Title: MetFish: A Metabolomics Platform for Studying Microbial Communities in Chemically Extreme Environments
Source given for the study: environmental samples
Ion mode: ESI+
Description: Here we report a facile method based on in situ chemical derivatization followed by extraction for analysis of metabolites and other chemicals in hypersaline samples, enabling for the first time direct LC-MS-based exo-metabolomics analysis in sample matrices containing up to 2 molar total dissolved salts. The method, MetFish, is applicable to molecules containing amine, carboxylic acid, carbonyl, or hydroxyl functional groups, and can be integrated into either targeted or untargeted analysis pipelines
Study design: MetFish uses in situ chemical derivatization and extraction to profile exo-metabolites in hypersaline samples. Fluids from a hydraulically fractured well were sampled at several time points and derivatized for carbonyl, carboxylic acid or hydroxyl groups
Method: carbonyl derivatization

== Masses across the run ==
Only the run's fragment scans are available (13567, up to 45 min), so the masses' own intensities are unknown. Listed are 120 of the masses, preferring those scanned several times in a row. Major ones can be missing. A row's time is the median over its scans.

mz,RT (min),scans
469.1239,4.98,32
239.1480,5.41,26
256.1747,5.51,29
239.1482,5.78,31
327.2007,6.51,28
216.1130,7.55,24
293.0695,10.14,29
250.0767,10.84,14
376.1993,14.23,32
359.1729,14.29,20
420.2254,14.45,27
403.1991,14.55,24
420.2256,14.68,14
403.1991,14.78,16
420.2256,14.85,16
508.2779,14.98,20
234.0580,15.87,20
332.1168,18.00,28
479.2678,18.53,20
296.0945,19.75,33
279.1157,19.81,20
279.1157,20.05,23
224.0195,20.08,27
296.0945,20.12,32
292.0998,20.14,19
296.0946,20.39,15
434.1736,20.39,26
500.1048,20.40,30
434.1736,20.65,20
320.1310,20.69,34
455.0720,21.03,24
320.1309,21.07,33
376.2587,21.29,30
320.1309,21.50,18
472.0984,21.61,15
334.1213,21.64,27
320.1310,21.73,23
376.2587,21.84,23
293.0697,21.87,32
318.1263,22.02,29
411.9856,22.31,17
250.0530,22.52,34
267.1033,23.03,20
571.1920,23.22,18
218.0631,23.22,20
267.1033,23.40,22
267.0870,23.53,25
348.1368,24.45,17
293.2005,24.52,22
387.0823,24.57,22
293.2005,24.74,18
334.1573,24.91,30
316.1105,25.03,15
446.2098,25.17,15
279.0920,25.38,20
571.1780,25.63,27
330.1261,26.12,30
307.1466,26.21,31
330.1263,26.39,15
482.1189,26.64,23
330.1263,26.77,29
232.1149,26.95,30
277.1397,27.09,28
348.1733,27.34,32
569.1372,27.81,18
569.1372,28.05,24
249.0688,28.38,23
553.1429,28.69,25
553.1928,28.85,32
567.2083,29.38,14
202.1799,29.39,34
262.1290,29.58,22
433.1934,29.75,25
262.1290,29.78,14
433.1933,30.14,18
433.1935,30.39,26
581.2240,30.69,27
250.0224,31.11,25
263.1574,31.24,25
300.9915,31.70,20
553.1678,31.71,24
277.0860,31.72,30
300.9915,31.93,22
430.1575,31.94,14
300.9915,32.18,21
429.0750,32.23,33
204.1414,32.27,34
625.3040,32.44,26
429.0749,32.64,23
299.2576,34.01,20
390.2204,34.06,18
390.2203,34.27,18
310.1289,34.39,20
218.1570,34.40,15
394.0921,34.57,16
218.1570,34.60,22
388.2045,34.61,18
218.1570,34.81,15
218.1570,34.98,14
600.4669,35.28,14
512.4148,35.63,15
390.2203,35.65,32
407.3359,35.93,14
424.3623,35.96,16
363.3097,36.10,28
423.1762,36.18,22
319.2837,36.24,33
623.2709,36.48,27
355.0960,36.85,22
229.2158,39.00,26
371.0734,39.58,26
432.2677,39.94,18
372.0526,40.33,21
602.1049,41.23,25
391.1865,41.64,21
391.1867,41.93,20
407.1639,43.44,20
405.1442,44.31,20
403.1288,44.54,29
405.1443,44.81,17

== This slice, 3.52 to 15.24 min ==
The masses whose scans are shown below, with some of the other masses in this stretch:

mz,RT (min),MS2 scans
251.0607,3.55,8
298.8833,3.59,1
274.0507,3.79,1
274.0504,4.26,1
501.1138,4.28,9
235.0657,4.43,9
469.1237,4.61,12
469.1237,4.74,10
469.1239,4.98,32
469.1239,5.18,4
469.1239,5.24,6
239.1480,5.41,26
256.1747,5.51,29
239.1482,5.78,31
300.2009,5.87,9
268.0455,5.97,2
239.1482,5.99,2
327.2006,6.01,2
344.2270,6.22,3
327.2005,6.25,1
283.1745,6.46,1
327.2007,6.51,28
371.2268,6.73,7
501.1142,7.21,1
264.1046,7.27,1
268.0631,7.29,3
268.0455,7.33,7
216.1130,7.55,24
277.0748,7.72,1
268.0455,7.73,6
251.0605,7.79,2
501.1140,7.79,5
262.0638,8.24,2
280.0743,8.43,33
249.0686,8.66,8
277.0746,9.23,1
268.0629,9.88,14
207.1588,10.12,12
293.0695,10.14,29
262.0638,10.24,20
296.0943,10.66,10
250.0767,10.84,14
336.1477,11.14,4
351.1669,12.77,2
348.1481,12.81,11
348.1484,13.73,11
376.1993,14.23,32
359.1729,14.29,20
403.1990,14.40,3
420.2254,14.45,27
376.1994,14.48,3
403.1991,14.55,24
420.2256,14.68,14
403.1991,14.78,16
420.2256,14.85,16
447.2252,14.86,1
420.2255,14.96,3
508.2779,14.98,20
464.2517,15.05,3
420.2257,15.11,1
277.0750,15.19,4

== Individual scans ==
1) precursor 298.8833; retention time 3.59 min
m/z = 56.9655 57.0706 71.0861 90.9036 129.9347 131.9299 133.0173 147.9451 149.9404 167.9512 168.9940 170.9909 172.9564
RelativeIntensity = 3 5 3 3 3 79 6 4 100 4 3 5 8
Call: Reads as inorganic or metal-containing ion.

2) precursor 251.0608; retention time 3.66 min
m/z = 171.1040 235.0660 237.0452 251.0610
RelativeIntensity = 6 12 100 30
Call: Tentative composition C10H11N4O2S+.
Annotated peaks: m/z 237.0452 C9H9N4O2S+ | m/z 251.0610 C10H11N4O2S+ precursor

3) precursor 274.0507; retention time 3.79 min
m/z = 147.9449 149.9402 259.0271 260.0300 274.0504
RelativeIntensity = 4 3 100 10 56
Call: C12H13NNaO3S+; most likely C12H13NO3S as [M+Na]+. No structure assigned. Class: Naphthalenes. This ion alone may not settle the call.

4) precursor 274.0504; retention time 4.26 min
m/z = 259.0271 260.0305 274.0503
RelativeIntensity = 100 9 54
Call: C12H13NNaO3S+; most likely C12H13NO3S as [M+Na]+. No structure assigned. Class: Naphthalenes. This ion alone may not settle the call.

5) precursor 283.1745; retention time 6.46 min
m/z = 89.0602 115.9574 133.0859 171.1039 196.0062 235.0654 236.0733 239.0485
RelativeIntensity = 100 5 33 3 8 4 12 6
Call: C12H26O7, [M+H]+: Hexaethylene glycol or an isomer (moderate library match). OCCOCCOCCOCCOCCOCCO. Compound class: Organic oxygen compounds > Organooxygen compounds.
Annotated peaks: m/z 89.0602 C4H9O2+ | m/z 133.0859 C6H13O3+

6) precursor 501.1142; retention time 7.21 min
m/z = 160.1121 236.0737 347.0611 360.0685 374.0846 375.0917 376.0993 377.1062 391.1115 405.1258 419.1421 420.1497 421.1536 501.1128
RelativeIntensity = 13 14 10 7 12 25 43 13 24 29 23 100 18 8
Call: Tentative composition C24H25N2O6S2+.
Annotated peaks: m/z 160.1121 C11H14N+ | m/z 360.0685 C21H14NO3S+ | m/z 374.0846 C22H16NO3S+ | m/z 376.0993 C22H18NO3S+ | m/z 391.1115 C22H19N2O3S+ | m/z 405.1258 C23H21N2O3S+ | m/z 419.1421 C24H23N2O3S+ | m/z 420.1497 C24H22NO6+ | m/z 501.1128 C24H25N2O6S2+ precursor

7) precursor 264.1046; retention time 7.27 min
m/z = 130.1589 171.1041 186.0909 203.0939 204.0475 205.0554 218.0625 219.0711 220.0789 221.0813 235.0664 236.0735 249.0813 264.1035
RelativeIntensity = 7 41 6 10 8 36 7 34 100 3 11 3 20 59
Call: C14H18NO2S+; most likely C14H17NO2S as [M+H]+. No structure assigned.
Annotated peaks: m/z 186.0909 C12H12NO+ | m/z 204.0475 C11H10NOS+ | m/z 218.0625 C12H12NOS+ | m/z 220.0789 C12H14NOS+ | m/z 264.1035 C14H18NO2S+ precursor

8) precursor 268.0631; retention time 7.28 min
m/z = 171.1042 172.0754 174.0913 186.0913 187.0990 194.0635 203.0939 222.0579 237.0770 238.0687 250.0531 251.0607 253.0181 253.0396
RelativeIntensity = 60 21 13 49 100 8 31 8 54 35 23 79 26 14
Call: C12H14NO4S+; most likely C12H13NO4S as [M+H]+. No structure assigned. Class: Naphthalenes.
Annotated peaks: m/z 172.0754 C11H10NO+ | m/z 186.0913 C12H12NO+ | m/z 194.0635 C10H12NOS+ | m/z 222.0579 C11H12NO2S+ | m/z 250.0531 C12H12NO3S+

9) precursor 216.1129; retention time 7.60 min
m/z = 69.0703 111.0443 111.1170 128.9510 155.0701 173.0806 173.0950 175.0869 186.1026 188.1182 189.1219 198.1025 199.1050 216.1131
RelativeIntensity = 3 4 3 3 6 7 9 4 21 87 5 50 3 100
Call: C12H14N3O+; most likely C12H13N3O as [M+H]+. No structure assigned.
Annotated peaks: m/z 175.0869 C10H11N2O+ | m/z 186.1026 C11H12N3+ | m/z 188.1182 C11H14N3+ | m/z 198.1025 C12H12N3+ | m/z 216.1131 C12H14N3O+ precursor

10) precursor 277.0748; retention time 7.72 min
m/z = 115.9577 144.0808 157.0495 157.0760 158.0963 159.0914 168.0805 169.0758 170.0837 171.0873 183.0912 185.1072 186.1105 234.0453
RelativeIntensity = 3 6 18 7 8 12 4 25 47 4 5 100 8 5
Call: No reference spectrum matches. Formula candidates: C12H13N4O2S+ 0.52; C14H14ClN2O2+ 0.12. Top candidate: [M+H]+ of C12H12N4O2S. Under C12H13N4O2S+: fragments: 185.1072 C12H13N2+, 183.0912 C12H11N2+, 169.0758 C11H9N2+, 159.0914 C10H11N2+, 158.0963 C11H12N+, 157.0760 C10H9N2+, 144.0808 C10H10N+.

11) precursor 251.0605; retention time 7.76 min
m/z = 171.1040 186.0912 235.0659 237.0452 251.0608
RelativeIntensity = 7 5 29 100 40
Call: Tentative composition C10H11N4O2S+.
Annotated peaks: m/z 237.0452 C9H9N4O2S+ | m/z 251.0608 C10H11N4O2S+ precursor

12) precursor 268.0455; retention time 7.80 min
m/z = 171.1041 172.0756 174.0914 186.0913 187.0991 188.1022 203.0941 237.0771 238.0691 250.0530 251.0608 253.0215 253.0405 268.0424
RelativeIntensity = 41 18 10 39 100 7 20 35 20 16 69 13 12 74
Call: Reads as calcium adduct ion (CaC14H14NS+).

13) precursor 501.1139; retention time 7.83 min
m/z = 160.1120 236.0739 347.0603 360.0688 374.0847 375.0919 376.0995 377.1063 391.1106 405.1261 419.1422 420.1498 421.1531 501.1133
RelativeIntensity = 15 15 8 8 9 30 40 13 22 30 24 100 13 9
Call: Tentative composition C24H25N2O6S2+.
Annotated peaks: m/z 160.1120 C11H14N+ | m/z 360.0688 C21H14NO3S+ | m/z 374.0847 C22H16NO3S+ | m/z 376.0995 C22H18NO3S+ | m/z 391.1106 C22H19N2O3S+ | m/z 405.1261 C23H21N2O3S+ | m/z 419.1422 C24H23N2O3S+ | m/z 420.1498 C24H22NO6+ | m/z 501.1133 C24H25N2O6S2+ precursor

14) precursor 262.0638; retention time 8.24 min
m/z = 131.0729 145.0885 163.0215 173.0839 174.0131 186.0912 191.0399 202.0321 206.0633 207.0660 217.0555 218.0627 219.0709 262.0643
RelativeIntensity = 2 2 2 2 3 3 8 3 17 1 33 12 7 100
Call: Tentative composition C12H12N3O2S+. This ion alone may not settle the call.

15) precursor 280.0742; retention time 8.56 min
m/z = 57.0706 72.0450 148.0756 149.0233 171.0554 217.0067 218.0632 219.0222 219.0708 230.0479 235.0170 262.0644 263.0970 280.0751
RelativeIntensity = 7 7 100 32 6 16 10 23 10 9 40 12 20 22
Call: C12H14N3O3S+; most likely C12H13N3O3S as [M+H]+. No structure assigned.
Annotated peaks: m/z 57.0706 C4H9+ | m/z 72.0450 C3H6NO+ | m/z 148.0756 C9H10NO+ | m/z 149.0233 C8H5O3+ | m/z 171.0554 C10H7N2O+ | m/z 219.0222 C10H7N2O2S+ | m/z 235.0170 C10H7N2O3S+ | m/z 262.0644 C12H12N3O2S+ | m/z 280.0751 C12H14N3O3S+ precursor

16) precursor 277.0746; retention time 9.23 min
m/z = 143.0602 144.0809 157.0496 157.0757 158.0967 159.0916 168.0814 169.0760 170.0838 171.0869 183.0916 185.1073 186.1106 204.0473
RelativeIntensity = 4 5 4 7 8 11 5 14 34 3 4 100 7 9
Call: Reads as calcium adduct ion (CaC14H13N4+).

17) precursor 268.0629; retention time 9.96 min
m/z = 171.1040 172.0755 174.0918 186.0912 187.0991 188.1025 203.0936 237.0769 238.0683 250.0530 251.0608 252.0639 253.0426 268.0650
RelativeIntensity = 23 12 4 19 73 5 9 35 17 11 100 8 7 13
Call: C12H14NO4S+; most likely C12H13NO4S as [M+H]+. No structure assigned. Class: Naphthalenes.
Annotated peaks: m/z 172.0755 C11H10NO+ | m/z 186.0912 C12H12NO+ | m/z 250.0530 C12H12NO3S+ | m/z 268.0650 C12H14NO4S+ precursor

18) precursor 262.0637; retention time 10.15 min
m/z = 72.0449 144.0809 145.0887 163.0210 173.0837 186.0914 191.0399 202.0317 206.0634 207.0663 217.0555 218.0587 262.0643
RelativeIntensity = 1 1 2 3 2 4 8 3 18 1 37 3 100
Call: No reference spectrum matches. Formula candidates: C12H12N3O2S+ 0.90. Top candidate: [M+H]+ of C12H11N3O2S. Under C12H12N3O2S+: assigned ions: 206.0634 C11H12NOS+, 202.0317 C11H8NOS+, 186.0914 C12H12NO+, 163.0210 C9H7OS+.

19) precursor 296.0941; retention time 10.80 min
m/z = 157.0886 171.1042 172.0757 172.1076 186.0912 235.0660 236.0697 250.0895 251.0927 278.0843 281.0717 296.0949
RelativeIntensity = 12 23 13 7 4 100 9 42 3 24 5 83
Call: C14H18NO4S+; most likely C14H17NO4S as [M+H]+. No structure assigned.
Annotated peaks: m/z 172.0757 C11H10NO+ | m/z 186.0912 C12H12NO+ | m/z 250.0895 C13H16NO2S+ | m/z 278.0843 C14H16NO3S+ | m/z 296.0949 C14H18NO4S+ precursor
Structure candidates for C14H17NO4S [M+H]+, most likely first: CN(C)c1cccc2c(S(=O)(=O)CC(O)O)cccc12 (in silico), p=11% | not listed, p=89%

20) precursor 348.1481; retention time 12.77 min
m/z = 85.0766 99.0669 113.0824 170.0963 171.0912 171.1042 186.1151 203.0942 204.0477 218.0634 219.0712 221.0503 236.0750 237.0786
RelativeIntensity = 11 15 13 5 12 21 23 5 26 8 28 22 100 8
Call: Tentative composition C16H22N5O2S+. A better scan would help confirm this.
Annotated peaks: m/z 85.0766 C4H9N2+ | m/z 113.0824 C4H9N4+ | m/z 170.0963 C12H12N+ | m/z 203.0942 C10H11N4O+ | m/z 204.0477 C11H10NOS+ | m/z 218.0634 C12H12NOS+ | m/z 219.0712 C10H11N4S+ | m/z 221.0503 C9H9N4OS+ | m/z 236.0750 C12H14NO2S+

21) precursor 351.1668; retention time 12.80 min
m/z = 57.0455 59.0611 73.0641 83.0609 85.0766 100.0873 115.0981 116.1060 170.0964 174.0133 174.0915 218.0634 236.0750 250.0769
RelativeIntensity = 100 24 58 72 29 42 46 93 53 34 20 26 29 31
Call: Tentative composition C16H24N5O2S+. What was isolated is the M+1 isotope of that ion.

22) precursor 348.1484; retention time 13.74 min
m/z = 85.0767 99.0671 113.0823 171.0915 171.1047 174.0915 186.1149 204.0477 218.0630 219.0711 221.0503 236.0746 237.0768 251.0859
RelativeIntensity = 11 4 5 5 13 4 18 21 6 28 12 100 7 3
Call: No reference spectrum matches. Formula candidates: C16H22N5O2S+ 0.18. Low-mass fragments fit 85.0767 C4H9N2+.

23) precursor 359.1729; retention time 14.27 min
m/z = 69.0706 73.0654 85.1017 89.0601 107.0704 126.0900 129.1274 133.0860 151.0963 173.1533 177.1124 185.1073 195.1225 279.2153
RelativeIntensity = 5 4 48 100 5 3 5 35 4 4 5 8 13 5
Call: [M+H]+ of C14H30O8S; a weak lead is CCCCCCOCCOCCOCCOCCOS(=O)(=O)O or something close to it. Class: Organic sulfuric acids and derivatives.
Annotated peaks: m/z 69.0706 C5H9+ | m/z 85.1017 C6H13+ | m/z 89.0601 C4H9O2+ | m/z 107.0704 C4H11O3+ | m/z 129.1274 C8H17O+ | m/z 133.0860 C6H13O3+ | m/z 151.0963 C6H15O4+ | m/z 173.1533 C10H21O2+ | m/z 177.1124 C8H17O4+ | m/z 279.2153 C14H31O5+
Structure candidates for C14H30O8S [M+H]+, most likely first: CCCCCCOCCOCCOCCOCCOS(=O)(=O)O, p=43% | not listed, p=57%

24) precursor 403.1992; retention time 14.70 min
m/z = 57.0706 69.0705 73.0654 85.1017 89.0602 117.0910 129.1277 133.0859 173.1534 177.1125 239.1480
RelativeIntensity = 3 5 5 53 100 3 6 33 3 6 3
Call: [M+H]+ of C16H34O9S; a weak lead is CCCCCCOCCOCCOCCOCCOCCOS(=O)(=O)O or something close to it. Class: Organic sulfuric acids and derivatives.
Annotated peaks: m/z 69.0705 C5H9+ | m/z 73.0654 C4H9O+ | m/z 85.1017 C6H13+ | m/z 89.0602 C4H9O2+ | m/z 129.1277 C8H17O+ | m/z 133.0859 C6H13O3+ | m/z 177.1125 C8H17O4+
Structure candidates for C16H34O9S [M+H]+, most likely first: CCCCCCOCCOCCOCCOCCOCCOS(=O)(=O)O, p=41% | not listed, p=59%

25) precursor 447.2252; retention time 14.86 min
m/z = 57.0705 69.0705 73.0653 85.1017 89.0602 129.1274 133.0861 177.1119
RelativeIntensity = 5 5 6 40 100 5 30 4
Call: C18H39O10S+; most likely C18H38O10S as [M+H]+. No structure assigned.
Annotated peaks: m/z 57.0705 C4H9+ | m/z 69.0705 C5H9+ | m/z 73.0653 C4H9O+ | m/z 85.1017 C6H13+ | m/z 89.0602 C4H9O2+ | m/z 129.1274 C8H17O+ | m/z 133.0861 C6H13O3+ | m/z 177.1119 C8H17O4+
Structure candidates for C18H38O10S [M+H]+, most likely first: CCCCCCOCCOCCOCCOCCOCCOCCOS(=O)(=O)O, p=27% | not listed, p=73%

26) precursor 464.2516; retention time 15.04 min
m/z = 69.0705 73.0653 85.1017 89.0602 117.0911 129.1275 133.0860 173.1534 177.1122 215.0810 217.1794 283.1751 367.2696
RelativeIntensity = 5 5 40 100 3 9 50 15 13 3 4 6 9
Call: [M+NH4]+ of C18H38O10S; a weak lead is CCCCCCOCCOCCOCCOCCOCCOCCOS(=O)(=O)O or something close to it. Class: Organic sulfuric acids and derivatives.
Annotated peaks: m/z 69.0705 C5H9+ | m/z 73.0653 C4H9O+ | m/z 85.1017 C6H13+ | m/z 89.0602 C4H9O2+ | m/z 129.1275 C8H17O+ | m/z 133.0860 C6H13O3+ | m/z 173.1534 C10H21O2+ | m/z 177.1122 C8H17O4+ | m/z 367.2696 C18H39O7+
Structure candidates for C18H38O10S [M+NH4]+, most likely first: CCCCCCOCCOCCOCCOCCOCCOCCOS(=O)(=O)O, p=39% | not listed, p=61%

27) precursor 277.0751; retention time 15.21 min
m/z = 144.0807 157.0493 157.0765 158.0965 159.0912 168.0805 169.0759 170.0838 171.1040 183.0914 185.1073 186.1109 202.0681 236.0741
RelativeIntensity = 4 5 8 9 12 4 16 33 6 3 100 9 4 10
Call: Reads as calcium adduct ion (CaC14H13N4+).

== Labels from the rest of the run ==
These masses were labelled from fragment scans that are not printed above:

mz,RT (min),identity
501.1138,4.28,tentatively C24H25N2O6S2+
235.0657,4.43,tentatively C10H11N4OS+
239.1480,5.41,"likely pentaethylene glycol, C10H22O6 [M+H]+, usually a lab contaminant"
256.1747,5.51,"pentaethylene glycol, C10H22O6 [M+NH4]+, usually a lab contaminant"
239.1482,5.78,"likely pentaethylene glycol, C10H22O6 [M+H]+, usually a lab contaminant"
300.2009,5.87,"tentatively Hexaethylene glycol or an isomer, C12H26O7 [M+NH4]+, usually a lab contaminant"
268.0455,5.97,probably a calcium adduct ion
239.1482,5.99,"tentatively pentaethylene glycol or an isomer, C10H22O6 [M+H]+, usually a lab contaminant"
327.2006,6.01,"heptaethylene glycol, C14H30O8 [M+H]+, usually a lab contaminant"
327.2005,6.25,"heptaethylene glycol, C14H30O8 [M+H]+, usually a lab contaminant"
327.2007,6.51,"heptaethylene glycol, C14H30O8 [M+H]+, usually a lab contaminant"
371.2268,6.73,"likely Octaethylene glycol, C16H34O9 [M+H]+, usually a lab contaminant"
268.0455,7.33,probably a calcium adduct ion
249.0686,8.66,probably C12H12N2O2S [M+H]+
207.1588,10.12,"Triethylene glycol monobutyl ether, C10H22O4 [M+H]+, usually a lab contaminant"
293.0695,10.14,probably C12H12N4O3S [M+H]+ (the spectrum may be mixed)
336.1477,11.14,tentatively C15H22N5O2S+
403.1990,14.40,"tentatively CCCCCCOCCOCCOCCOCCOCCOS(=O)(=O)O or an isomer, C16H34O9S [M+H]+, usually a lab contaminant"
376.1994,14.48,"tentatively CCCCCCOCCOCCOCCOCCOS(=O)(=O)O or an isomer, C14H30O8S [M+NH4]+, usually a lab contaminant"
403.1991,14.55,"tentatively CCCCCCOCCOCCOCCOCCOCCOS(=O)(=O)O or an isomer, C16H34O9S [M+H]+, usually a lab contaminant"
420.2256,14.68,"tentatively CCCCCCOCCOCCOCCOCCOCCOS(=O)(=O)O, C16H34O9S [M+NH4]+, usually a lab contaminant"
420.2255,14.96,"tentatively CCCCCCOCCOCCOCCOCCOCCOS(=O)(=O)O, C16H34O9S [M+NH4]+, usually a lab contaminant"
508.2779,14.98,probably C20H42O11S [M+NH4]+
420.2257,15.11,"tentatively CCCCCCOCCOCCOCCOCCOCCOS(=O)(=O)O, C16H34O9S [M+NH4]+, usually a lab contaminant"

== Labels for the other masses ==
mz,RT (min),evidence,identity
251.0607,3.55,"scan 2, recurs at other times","tentatively C10H11N4O2S+ (perhaps background, or a peak's tail)"
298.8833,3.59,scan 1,probably an inorganic or metal-containing ion
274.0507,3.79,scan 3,probably C12H13NO3S [M+Na]+
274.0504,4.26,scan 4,probably C12H13NO3S [M+Na]+
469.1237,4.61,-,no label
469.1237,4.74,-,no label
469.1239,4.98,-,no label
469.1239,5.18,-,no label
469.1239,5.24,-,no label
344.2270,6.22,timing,"probably [M+NH4]+ of the molecule that gives 327.2005 (heptaethylene glycol), usually a lab contaminant"
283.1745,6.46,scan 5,"tentatively Hexaethylene glycol or an isomer, C12H26O7 [M+H]+, usually a lab contaminant"
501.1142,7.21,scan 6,tentatively C24H25N2O6S2+
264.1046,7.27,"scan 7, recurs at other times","probably C14H17NO2S [M+H]+ (perhaps background, or a peak's tail)"
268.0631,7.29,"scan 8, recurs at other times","probably C12H13NO4S [M+H]+ (perhaps background, or a peak's tail)"
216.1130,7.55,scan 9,probably C12H13N3O [M+H]+
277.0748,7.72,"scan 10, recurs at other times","no label (perhaps background, or a peak's tail)"
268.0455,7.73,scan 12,probably a calcium adduct ion
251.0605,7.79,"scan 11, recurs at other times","tentatively C10H11N4O2S+ (perhaps background, or a peak's tail)"
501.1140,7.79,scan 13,tentatively C24H25N2O6S2+
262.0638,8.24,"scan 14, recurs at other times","tentatively C12H12N3O2S+ (perhaps background, or a peak's tail)"
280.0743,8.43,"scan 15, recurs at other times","probably C12H13N3O3S [M+H]+ (perhaps background, or a peak's tail)"
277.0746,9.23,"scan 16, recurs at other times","probably a calcium adduct ion (perhaps background, or a peak's tail)"
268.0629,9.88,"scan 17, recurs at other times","probably C12H13NO4S [M+H]+ (perhaps background, or a peak's tail)"
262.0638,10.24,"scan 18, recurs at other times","no label (perhaps background, or a peak's tail)"
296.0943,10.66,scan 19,probably C14H17NO4S [M+H]+
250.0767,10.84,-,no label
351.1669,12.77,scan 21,perhaps an isotope peak of C16H24N5O2S+
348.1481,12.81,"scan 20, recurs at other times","tentatively C16H22N5O2S+ (perhaps background, or a peak's tail)"
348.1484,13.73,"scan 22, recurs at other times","no label (perhaps background, or a peak's tail)"
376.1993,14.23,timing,"probably [M+NH4]+ of the molecule that gives 359.1729 (tentatively CCCCCCOCCOCCOCCOCCOS(=O)(=O)O or an isomer), usually a lab contaminant"
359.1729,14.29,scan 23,"tentatively CCCCCCOCCOCCOCCOCCOS(=O)(=O)O or an isomer, C14H30O8S [M+H]+, usually a lab contaminant"
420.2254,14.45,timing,"probably [M+NH4]+ of the molecule that gives 403.1990 (tentatively CCCCCCOCCOCCOCCOCCOCCOS(=O)(=O)O or an isomer), usually a lab contaminant"
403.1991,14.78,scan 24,"tentatively CCCCCCOCCOCCOCCOCCOCCOS(=O)(=O)O or an isomer, C16H34O9S [M+H]+, usually a lab contaminant"
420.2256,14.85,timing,"probably [M+NH4]+ of the molecule that gives 403.1991 (tentatively CCCCCCOCCOCCOCCOCCOCCOS(=O)(=O)O or an isomer), usually a lab contaminant"
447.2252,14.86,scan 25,probably C18H38O10S [M+H]+
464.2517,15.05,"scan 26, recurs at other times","tentatively CCCCCCOCCOCCOCCOCCOCCOCCOS(=O)(=O)O or an isomer, C18H38O10S [M+NH4]+, usually a lab contaminant (perhaps background, or a peak's tail)"
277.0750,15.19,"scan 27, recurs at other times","probably a calcium adduct ion (perhaps background, or a peak's tail)"

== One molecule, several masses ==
- At 6.25 min, 2 masses probably come from one molecule, heptaethylene glycol (C14H30O8), usually a lab contaminant: 327.2005 [M+H]+ and 344.2270 [M+NH4]+.
- At 14.29 min, 2 masses probably come from one molecule, tentatively CCCCCCOCCOCCOCCOCCOS(=O)(=O)O or an isomer (C14H30O8S), usually a lab contaminant: 359.1729 [M+H]+ and 376.1993 [M+NH4]+.
- At 14.40 min, 2 masses probably come from one molecule, tentatively CCCCCCOCCOCCOCCOCCOCCOS(=O)(=O)O or an isomer (C16H34O9S), usually a lab contaminant: 403.1990 [M+H]+ and 420.2254 [M+NH4]+.
- At 14.78 min, 2 masses probably come from one molecule, tentatively CCCCCCOCCOCCOCCOCCOCCOS(=O)(=O)O or an isomer (C16H34O9S), usually a lab contaminant: 403.1991 [M+H]+ and 420.2256 [M+NH4]+.